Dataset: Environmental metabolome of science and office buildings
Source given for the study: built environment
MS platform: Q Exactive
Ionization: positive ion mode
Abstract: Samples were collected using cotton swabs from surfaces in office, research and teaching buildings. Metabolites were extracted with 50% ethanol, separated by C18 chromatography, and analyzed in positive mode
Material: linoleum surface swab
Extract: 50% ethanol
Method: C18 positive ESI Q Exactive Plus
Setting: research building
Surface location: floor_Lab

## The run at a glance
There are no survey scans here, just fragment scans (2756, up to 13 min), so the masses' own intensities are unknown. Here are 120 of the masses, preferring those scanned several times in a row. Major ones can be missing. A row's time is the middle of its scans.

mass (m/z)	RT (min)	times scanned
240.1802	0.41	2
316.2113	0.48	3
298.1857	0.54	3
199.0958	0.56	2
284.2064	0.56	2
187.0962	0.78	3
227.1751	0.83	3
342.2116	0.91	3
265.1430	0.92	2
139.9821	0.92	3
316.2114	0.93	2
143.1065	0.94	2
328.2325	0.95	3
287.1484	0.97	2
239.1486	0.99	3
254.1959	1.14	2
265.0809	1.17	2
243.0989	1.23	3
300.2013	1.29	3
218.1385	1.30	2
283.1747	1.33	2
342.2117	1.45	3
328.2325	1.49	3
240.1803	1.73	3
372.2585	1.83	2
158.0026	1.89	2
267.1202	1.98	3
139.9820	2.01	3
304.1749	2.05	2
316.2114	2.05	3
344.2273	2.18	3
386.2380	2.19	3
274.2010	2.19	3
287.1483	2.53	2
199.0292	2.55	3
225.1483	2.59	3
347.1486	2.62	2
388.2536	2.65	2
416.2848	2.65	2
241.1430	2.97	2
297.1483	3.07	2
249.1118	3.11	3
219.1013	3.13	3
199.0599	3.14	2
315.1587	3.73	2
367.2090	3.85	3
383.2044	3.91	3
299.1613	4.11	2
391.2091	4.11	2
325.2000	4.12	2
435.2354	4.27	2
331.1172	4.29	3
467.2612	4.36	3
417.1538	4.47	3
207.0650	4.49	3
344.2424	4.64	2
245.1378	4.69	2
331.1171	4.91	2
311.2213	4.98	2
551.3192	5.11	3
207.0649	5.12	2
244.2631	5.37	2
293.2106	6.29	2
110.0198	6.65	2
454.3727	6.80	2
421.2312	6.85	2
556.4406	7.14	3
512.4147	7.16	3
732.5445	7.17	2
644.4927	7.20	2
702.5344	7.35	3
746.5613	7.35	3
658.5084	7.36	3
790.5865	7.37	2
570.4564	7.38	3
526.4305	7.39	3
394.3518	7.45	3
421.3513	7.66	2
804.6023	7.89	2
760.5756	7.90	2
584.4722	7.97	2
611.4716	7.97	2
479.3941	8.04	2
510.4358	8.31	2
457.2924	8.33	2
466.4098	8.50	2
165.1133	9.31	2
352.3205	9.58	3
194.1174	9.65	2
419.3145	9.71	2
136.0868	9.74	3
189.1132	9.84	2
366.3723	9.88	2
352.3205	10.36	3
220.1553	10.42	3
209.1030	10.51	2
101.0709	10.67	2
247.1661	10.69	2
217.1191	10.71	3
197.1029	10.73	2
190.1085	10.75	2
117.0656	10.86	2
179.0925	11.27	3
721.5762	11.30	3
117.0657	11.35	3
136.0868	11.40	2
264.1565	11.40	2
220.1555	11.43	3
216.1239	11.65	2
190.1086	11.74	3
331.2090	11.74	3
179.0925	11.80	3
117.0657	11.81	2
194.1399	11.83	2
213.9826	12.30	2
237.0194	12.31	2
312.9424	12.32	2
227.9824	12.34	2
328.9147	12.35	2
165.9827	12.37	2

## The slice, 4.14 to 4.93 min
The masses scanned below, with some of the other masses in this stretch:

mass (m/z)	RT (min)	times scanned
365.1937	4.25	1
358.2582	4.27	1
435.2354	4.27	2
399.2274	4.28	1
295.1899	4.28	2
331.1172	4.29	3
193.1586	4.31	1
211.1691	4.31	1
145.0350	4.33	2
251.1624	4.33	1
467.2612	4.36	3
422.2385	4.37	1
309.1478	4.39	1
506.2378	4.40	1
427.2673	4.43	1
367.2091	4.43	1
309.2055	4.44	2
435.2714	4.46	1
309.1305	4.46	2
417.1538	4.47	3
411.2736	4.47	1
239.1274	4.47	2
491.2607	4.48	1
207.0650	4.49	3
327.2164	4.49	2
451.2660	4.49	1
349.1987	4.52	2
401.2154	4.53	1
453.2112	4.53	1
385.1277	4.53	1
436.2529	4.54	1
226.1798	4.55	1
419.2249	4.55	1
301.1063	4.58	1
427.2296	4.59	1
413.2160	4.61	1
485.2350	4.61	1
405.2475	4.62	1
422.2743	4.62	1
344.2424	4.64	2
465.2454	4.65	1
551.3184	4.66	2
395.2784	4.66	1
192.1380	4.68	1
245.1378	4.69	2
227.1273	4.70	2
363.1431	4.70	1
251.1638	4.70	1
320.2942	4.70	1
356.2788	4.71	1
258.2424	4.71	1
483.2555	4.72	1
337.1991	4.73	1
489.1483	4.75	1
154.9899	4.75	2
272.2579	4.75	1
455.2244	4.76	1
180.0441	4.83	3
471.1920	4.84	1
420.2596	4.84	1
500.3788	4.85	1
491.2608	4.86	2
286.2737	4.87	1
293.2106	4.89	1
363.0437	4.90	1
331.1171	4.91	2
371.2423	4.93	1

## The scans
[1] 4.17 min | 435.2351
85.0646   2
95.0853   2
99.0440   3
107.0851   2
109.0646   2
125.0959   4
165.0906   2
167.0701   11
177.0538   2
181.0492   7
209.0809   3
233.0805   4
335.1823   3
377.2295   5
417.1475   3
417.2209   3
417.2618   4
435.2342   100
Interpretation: Best ion formula, uncertain: C22H36NaO7+.
Peak assignments: 85.0646 C5H9O+; 95.0853 C7H11+; 99.0440 C5H7O2+; 107.0851 C8H11+; 109.0646 C7H9O+; 125.0959 C8H13O+; 165.0906 C10H13O2+; 167.0701 C9H11O3+; 177.0538 C10H9O3+; 181.0492 C9H9O4+; 209.0809 C11H13O4+; 233.0805 C13H13O4+; 335.1823 C17H28NaO5+ (C5H8O2 lost); 377.2295 C20H34NaO5+ (C2H2O2 lost); 435.2342 precursor

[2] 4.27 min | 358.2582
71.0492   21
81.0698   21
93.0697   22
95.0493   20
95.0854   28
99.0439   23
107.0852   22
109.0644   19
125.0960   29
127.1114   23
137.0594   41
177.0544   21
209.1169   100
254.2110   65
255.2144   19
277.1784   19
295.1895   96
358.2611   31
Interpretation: Ion formula C19H36NO5+; adduct and structure open. This scan alone may not settle the call.
Peak assignments: 71.0492 C4H7O+; 81.0698 C6H9+; 93.0697 C7H9+; 95.0493 C6H7O+; 95.0854 C7H11+; 99.0439 C5H7O2+; 107.0852 C8H11+; 109.0644 C7H9O+; 125.0960 C8H13O+; 127.1114 C8H15O+; 137.0594 C8H9O2+; 177.0544 C10H9O3+; 254.2110 C15H28NO2+ (C4H8O3 lost); 277.1784 C17H25O3+; 295.1895 C17H27O4+; 358.2611 precursor

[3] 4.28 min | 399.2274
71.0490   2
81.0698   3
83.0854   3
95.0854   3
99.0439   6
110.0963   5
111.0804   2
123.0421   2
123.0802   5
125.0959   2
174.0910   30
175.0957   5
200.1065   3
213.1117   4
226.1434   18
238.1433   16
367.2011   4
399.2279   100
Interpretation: Tentative: Mitragynine (C23H30N2O4, [M+H]+), CCC1CN2CCc3c([nH]c4cccc(OC)c34)C2CC1C(=COC)C(=O)OC, or a close isomer.
Peak assignments: 110.0963 C7H12N+; 174.0910 C11H12NO+; 200.1065 C13H14NO+ (C10H17NO3 lost); 226.1434 C12H20NO3+ (C11H11NO lost); 238.1433 C13H20NO3+ (C10H11NO lost); 367.2011 C22H27N2O3+ (CH4O lost); 399.2279 precursor

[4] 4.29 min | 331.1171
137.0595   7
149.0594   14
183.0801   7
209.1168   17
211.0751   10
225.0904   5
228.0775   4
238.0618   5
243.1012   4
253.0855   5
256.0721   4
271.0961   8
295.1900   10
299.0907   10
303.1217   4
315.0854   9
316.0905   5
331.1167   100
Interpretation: C18H19O6+; most likely C18H18O6 as [M+H]+. No structure assigned.
Peak assignments: 137.0595 C8H9O2+ (C10H10O4 lost); 149.0594 C9H9O2+ (C9H10O4 lost); 183.0801 C13H11O+ (C5H8O5 lost); 211.0751 C14H11O2+ (C4H8O4 lost); 225.0904 C15H13O2+ (C3H6O4 lost); 228.0775 C14H12O3+•; 238.0618 C15H10O3+•; 243.1012 C15H15O3+ (C3H4O3 lost); 253.0855 C16H13O3+ (C2H6O3 lost); 256.0721 C15H12O4+•; 271.0961 C16H15O4+ (C2H4O2 lost); 299.0907 C17H15O5+ (CH4O lost); 303.1217 C17H19O5+ (CO lost); 315.0854 C17H15O6+ (CH4 lost); 331.1167 precursor

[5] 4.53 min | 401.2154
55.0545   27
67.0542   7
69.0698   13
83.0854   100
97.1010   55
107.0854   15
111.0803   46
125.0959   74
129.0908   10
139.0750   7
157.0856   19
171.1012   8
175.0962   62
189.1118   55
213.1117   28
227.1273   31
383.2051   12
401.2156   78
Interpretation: Best ion formula, uncertain: C20H33O8+.
Peak assignments: 55.0545 C4H7+; 67.0542 C5H7+; 69.0698 C5H9+; 83.0854 C6H11+; 97.1010 C7H13+; 107.0854 C8H11+; 111.0803 C7H11O+; 125.0959 C8H13O+; 129.0908 C7H13O2+; 139.0750 C8H11O2+; 157.0856 C8H13O3+; 171.1012 C9H15O3+; 175.0962 C8H15O4+; 189.1118 C9H17O4+; 213.1117 C11H17O4+ (C9H16O4 lost); 227.1273 C12H19O4+ (C8H14O4 lost); 383.2051 C20H31O7+ (H2O lost); 401.2156 precursor

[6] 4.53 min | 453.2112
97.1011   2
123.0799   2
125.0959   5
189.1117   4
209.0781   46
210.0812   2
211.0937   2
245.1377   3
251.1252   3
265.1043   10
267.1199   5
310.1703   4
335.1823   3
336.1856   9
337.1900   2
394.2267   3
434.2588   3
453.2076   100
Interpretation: Best ion formula, uncertain: C21H34NaO9+.
Peak assignments: 97.1011 C7H13+; 123.0799 C8H11O+; 125.0959 C8H13O+; 189.1117 C9H17O4+; 209.0781 C9H14NaO4+; 211.0937 C9H16NaO4+; 245.1377 C12H21O5+; 251.1252 C12H20NaO4+; 265.1043 C12H18NaO5+ (C9H16O4 lost); 267.1199 C12H20NaO5+ (C9H14O4 lost); 335.1823 C17H28NaO5+ (C4H6O4 lost); 453.2076 precursor

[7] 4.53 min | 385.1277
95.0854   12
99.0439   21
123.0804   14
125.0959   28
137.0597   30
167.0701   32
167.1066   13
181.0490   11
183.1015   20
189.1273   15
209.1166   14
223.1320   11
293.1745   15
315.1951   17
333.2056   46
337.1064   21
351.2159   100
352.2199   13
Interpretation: Best ion formula, uncertain: C21H21O7+. This scan alone may not settle the call.
Peak assignments: 95.0854 C7H11+; 99.0439 C5H7O2+; 123.0804 C8H11O+; 125.0959 C8H13O+; 137.0597 C8H9O2+; 167.0701 C9H11O3+; 167.1066 C10H15O2+; 181.0490 C9H9O4+; 183.1015 C10H15O3+; 189.1273 C13H17O+ (C8H4O6 lost); 337.1064 C20H17O5+ (CH4O2 lost)

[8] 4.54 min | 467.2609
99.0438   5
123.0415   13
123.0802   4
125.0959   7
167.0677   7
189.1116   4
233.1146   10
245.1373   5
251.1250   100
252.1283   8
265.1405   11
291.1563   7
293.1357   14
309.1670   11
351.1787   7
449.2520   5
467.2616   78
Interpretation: Best ion formula, uncertain: C23H40NaO8+. This spectrum alone may not be enough to confirm it.
Peak assignments: 99.0438 C5H7O2+; 123.0415 C5H8NaO2+; 123.0802 C8H11O+; 125.0959 C8H13O+; 167.0677 C7H12NaO3+; 189.1116 C9H17O4+; 233.1146 C12H18NaO3+; 245.1373 C12H21O5+; 251.1250 C12H20NaO4+; 265.1405 C13H22NaO4+; 291.1563 C15H24NaO4+ (C8H16O4 lost); 293.1357 C14H22NaO5+ (C9H18O3 lost); 309.1670 C15H26NaO5+ (C8H14O3 lost); 467.2616 precursor

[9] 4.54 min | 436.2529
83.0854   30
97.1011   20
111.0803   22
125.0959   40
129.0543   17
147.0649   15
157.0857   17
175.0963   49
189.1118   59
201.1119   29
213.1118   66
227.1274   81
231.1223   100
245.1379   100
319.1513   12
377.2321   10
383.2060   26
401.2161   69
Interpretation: Best ion formula, uncertain: C20H38NO9+.
Peak assignments: 83.0854 C6H11+; 97.1011 C7H13+; 111.0803 C7H11O+; 125.0959 C8H13O+; 129.0543 C6H9O3+; 147.0649 C6H11O4+; 157.0857 C8H13O3+; 175.0963 C8H15O4+; 189.1118 C9H17O4+; 201.1119 C10H17O4+; 213.1118 C11H17O4+; 227.1274 C12H19O4+; 231.1223 C11H19O5+; 245.1379 C12H21O5+ (C8H17NO4 lost); 383.2060 C20H31O7+ (2 H2O + NH3 lost); 401.2161 C20H33O8+ (H2O + NH3 lost)

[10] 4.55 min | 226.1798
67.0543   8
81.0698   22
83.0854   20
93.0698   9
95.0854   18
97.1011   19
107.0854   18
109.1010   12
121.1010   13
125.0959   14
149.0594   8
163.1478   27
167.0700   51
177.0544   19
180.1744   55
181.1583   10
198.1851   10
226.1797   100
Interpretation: Best ion formula, uncertain: C13H24NO2+.
Peak assignments: 67.0543 C5H7+ (C8H17NO2 lost); 81.0698 C6H9+ (C7H15NO2 lost); 83.0854 C6H11+ (C7H13NO2 lost); 93.0698 C7H9+ (C6H15NO2 lost); 95.0854 C7H11+ (C6H13NO2 lost); 97.1011 C7H13+ (C6H11NO2 lost); 107.0854 C8H11+ (C5H13NO2 lost); 109.1010 C8H13+ (C5H11NO2 lost); 121.1010 C9H13+ (C4H11NO2 lost); 125.0959 C8H13O+ (C5H11NO lost); 163.1478 C12H19+ (CH5NO2 lost); 180.1744 C12H22N+ (CH2O2 lost); 181.1583 C12H21O+ (CH3NO lost); 198.1851 C12H24NO+ (CO lost); 226.1797 precursor

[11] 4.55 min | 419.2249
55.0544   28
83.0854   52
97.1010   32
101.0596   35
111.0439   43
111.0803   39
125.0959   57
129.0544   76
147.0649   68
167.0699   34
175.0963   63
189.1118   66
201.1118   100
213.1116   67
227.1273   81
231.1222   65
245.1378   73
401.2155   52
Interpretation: Probably not a sample metabolite as such: magnesium adduct ion, MgC17H36N4O4Cl+.

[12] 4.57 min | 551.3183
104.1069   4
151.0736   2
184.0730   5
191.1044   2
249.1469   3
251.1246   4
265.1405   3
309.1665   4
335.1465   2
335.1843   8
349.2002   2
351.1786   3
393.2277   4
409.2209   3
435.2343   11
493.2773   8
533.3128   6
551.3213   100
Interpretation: By mass alone: 104.1069 C5H14NO+.

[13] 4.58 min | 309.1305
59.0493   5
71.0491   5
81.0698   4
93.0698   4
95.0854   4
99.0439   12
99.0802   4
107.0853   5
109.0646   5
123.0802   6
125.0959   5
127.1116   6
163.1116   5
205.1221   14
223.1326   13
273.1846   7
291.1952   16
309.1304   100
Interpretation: Ion formula C14H22NaO6+; adduct and structure open. Likely class: Carboxylic acids and derivatives. Another ion of the same compound would help confirm this.
Peak assignments: 59.0493 C3H7O+; 71.0491 C4H7O+; 81.0698 C6H9+; 93.0698 C7H9+; 95.0854 C7H11+; 99.0439 C5H7O2+; 99.0802 C6H11O+; 107.0853 C8H11+; 109.0646 C7H9O+; 123.0802 C8H11O+ (C6H11NaO5 lost); 125.0959 C8H13O+ (C6H9NaO5 lost); 127.1116 C8H15O+ (C6H7NaO5 lost); 163.1116 C11H15O+ (C3H7NaO5 lost); 205.1221 C13H17O2+; 223.1326 C13H19O3+ (CH3NaO3 lost); 309.1304 precursor

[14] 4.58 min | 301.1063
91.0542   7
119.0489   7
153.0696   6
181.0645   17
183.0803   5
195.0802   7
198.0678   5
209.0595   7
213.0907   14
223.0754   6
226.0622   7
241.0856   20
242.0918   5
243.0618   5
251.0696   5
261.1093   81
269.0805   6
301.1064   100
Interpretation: C17H17O5+; most likely C17H16O5 as [M+H]+. No structure assigned.

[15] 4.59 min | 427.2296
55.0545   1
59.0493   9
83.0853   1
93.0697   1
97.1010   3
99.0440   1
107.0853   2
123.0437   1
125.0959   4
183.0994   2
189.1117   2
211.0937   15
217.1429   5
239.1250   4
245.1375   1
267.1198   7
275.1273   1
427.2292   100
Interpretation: Best ion formula, uncertain: C20H36NaO8+.
Peak assignments: 55.0545 C4H7+; 59.0493 C3H7O+; 83.0853 C6H11+; 93.0697 C7H9+; 97.1010 C7H13+; 99.0440 C5H7O2+; 107.0853 C8H11+; 123.0437 C7H7O2+; 125.0959 C8H13O+; 183.0994 C8H16NaO3+; 189.1117 C9H17O4+; 211.0937 C9H16NaO4+; 217.1429 C11H21O4+; 239.1250 C11H20NaO4+ (C9H16O4 lost); 245.1375 C12H21O5+ (C8H15NaO3 lost); 267.1198 C12H20NaO5+ (C8H16O3 lost); 427.2292 precursor

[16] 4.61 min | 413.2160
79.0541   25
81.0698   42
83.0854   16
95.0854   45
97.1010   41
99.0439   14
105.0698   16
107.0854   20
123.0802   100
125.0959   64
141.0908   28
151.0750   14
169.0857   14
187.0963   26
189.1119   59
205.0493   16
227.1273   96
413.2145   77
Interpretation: Best ion formula, uncertain: C21H33O8+. Another ion of the same compound would help confirm this.
Peak assignments: 79.0541 C6H7+; 81.0698 C6H9+; 83.0854 C6H11+; 95.0854 C7H11+; 97.1010 C7H13+; 99.0439 C5H7O2+; 105.0698 C8H9+; 107.0854 C8H11+; 123.0802 C8H11O+; 125.0959 C8H13O+; 141.0908 C8H13O2+; 151.0750 C9H11O2+; 169.0857 C9H13O3+; 187.0963 C9H15O4+; 189.1119 C9H17O4+; 205.0493 C11H9O4+; 227.1273 C12H19O4+ (C9H14O4 lost); 413.2145 precursor

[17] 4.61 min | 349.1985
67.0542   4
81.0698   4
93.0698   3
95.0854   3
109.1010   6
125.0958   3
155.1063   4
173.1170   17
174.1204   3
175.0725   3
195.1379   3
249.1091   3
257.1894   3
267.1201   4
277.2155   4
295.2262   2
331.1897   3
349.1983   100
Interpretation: Best ion formula, uncertain: C18H30NaO5+.
Peak assignments: 67.0542 C5H7+; 81.0698 C6H9+; 93.0698 C7H9+; 95.0854 C7H11+; 109.1010 C8H13+; 125.0958 C8H13O+; 155.1063 C9H15O2+ (C9H15NaO3 lost); 173.1170 C9H17O3+ (C9H13NaO2 lost); 175.0725 C9H12NaO2+ (C9H18O3 lost); 195.1379 C12H19O2+ (C6H11NaO3 lost); 249.1091 C12H18NaO4+ (C6H12O lost); 257.1894 C18H25O+; 267.1201 C12H20NaO5+ (C6H10 lost); 349.1983 precursor

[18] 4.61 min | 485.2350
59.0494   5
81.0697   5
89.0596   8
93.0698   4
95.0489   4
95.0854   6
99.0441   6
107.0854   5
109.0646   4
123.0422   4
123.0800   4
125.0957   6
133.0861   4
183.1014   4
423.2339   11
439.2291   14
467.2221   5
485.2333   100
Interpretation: C22H38NaO10+; most likely C22H38O10 as [M+Na]+. No structure assigned. Another ion of the same compound would help confirm this.
Peak assignments: 59.0494 C3H7O+; 81.0697 C6H9+; 89.0596 C4H9O2+; 93.0698 C7H9+; 95.0489 C6H7O+; 95.0854 C7H11+; 99.0441 C5H7O2+; 107.0854 C8H11+; 109.0646 C7H9O+; 123.0422 C5H8NaO2+; 123.0800 C8H11O+; 125.0957 C8H13O+; 133.0861 C6H13O3+; 183.1014 C10H15O3+; 423.2339 C21H36NaO7+ (CH2O3 lost); 439.2291 C21H36NaO8+ (CH2O2 lost); 485.2333 precursor

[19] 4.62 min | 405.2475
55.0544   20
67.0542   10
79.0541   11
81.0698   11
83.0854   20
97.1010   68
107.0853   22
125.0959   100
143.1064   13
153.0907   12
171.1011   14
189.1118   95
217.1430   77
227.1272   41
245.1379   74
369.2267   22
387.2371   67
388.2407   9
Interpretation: Best ion formula, uncertain: C20H37O8+.
Peak assignments: 55.0544 C4H7+; 67.0542 C5H7+; 79.0541 C6H7+; 81.0698 C6H9+; 83.0854 C6H11+; 97.1010 C7H13+; 107.0853 C8H11+; 125.0959 C8H13O+; 143.1064 C8H15O2+; 153.0907 C9H13O2+; 171.1011 C9H15O3+; 189.1118 C9H17O4+; 217.1430 C11H21O4+ (C9H16O4 lost); 227.1272 C12H19O4+ (C8H18O4 lost); 245.1379 C12H21O5+ (C8H16O3 lost); 369.2267 C20H33O6+ (2 H2O lost); 387.2371 C20H35O7+ (H2O lost)

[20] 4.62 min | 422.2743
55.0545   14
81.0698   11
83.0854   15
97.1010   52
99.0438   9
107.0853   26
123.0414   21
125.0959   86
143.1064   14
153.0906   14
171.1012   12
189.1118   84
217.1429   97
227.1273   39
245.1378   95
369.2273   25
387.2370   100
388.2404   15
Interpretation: Best ion formula, uncertain: C20H40NO8+.
Peak assignments: 55.0545 C4H7+; 81.0698 C6H9+; 83.0854 C6H11+; 97.1010 C7H13+; 99.0438 C5H7O2+; 107.0853 C8H11+; 125.0959 C8H13O+; 143.1064 C8H15O2+; 153.0906 C9H13O2+; 171.1012 C9H15O3+; 189.1118 C9H17O4+; 217.1429 C11H21O4+; 227.1273 C12H19O4+; 245.1378 C12H21O5+ (C8H19NO3 lost); 369.2273 C20H33O6+ (2 H2O + NH3 lost); 387.2370 C20H35O7+ (H2O + NH3 lost)

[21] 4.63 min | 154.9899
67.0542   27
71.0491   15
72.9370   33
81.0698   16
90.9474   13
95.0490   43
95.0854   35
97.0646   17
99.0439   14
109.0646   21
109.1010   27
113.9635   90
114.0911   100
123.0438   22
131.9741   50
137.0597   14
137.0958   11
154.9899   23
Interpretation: Probably not a sample metabolite as such: iron adduct ion, FeC4H7N2O+. This scan alone may not settle the call.

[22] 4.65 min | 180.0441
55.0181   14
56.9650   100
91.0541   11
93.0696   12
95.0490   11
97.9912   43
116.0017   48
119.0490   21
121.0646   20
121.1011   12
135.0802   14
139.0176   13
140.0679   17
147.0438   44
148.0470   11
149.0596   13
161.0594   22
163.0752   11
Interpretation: Probably not a sample metabolite as such: calcium adduct ion, CaC6H10N3O+. This scan alone may not settle the call.

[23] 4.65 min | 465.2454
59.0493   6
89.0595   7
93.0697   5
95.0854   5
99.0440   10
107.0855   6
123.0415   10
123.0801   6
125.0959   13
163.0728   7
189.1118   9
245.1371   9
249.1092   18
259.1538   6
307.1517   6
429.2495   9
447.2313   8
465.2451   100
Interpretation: C23H38NaO8+; most likely C23H38O8 as [M+Na]+. No structure assigned.
Peak assignments: 59.0493 C3H7O+; 89.0595 C4H9O2+; 93.0697 C7H9+; 95.0854 C7H11+; 99.0440 C5H7O2+; 107.0855 C8H11+; 123.0415 C5H8NaO2+; 123.0801 C8H11O+; 125.0959 C8H13O+; 163.0728 C8H12NaO2+; 189.1118 C9H17O4+; 245.1371 C12H21O5+; 249.1092 C12H18NaO4+; 259.1538 C13H23O5+; 307.1517 C15H24NaO5+ (C8H14O3 lost); 465.2451 precursor

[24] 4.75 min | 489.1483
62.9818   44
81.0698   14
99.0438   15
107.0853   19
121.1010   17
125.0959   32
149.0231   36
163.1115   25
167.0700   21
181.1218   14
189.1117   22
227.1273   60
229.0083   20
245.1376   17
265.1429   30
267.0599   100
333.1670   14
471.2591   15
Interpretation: By mass alone: 163.1115 C11H15O+, 125.0959 C8H13O+, 121.1010 C9H13+, 107.0853 C8H11+, 99.0438 C5H7O2+, 81.0698 C6H9+.

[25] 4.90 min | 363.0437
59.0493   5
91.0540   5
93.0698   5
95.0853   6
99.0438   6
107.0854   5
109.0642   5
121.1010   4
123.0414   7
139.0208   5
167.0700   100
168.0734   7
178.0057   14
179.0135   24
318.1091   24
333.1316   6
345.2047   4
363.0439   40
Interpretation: Best ion formula, uncertain: C19H10F2NaO4+. Another ion of the same compound would help confirm this.

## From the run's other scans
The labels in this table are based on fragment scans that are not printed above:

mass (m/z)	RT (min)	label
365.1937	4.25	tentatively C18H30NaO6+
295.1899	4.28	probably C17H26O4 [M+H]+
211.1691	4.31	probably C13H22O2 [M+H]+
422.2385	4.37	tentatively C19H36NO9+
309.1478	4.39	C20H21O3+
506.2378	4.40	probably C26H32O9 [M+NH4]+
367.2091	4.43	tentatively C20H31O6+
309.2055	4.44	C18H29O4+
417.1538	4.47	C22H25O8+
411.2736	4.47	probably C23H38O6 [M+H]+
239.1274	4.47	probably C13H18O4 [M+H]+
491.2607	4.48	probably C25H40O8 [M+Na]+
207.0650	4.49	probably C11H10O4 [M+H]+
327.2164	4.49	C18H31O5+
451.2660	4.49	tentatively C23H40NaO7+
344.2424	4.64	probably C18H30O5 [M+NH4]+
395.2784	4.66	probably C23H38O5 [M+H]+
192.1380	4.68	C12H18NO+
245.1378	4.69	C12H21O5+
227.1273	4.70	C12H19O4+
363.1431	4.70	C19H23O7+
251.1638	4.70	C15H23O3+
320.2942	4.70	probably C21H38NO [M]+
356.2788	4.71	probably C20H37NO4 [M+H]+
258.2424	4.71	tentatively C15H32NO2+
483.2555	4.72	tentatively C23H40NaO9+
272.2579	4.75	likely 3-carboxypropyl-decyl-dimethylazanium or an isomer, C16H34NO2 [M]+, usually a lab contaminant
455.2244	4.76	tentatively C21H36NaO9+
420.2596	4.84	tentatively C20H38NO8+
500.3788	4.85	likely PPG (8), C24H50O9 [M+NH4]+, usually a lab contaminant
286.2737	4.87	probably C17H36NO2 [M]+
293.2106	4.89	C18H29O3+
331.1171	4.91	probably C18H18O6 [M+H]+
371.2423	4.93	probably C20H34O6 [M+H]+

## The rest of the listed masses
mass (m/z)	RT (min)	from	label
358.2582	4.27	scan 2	probably C19H36NO5+
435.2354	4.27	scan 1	tentatively C22H36NaO7+
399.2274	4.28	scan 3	tentatively Mitragynine or an isomer, C23H30N2O4 [M+H]+
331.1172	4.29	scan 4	probably C18H18O6 [M+H]+
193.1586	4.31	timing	probably [M+H-H2O]+ of the molecule that gives 211.1691 (C13H22O2)
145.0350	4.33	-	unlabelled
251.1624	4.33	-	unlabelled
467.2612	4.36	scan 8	tentatively C23H40NaO8+
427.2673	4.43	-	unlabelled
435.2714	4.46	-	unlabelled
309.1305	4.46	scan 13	probably C14H22NaO6+
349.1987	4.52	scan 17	tentatively C18H30NaO5+
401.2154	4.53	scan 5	tentatively C20H33O8+
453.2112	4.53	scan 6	tentatively C21H34NaO9+
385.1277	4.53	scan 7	tentatively C21H21O7+
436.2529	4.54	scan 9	tentatively C20H38NO9+
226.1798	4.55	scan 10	tentatively C13H24NO2+
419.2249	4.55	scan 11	probably a magnesium adduct ion
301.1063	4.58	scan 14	probably C17H16O5 [M+H]+
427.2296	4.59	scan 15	tentatively C20H36NaO8+
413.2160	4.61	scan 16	tentatively C21H33O8+
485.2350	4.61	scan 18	probably C22H38O10 [M+Na]+
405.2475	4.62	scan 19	tentatively C20H37O8+
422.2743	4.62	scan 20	tentatively C20H40NO8+
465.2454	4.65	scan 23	probably C23H38O8 [M+Na]+
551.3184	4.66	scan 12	unlabelled
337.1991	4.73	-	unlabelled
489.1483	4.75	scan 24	unlabelled
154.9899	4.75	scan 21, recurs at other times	probably an iron adduct ion (perhaps background, or a peak's tail)
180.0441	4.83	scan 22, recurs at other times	probably a calcium adduct ion (perhaps background, or a peak's tail)
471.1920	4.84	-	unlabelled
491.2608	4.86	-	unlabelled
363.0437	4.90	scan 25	tentatively C19H10F2NaO4+

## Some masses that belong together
- At 4.31 min, 2 masses probably come from one molecule, C13H22O2: 211.1691 [M+H]+ and 193.1586 [M+H-H2O]+.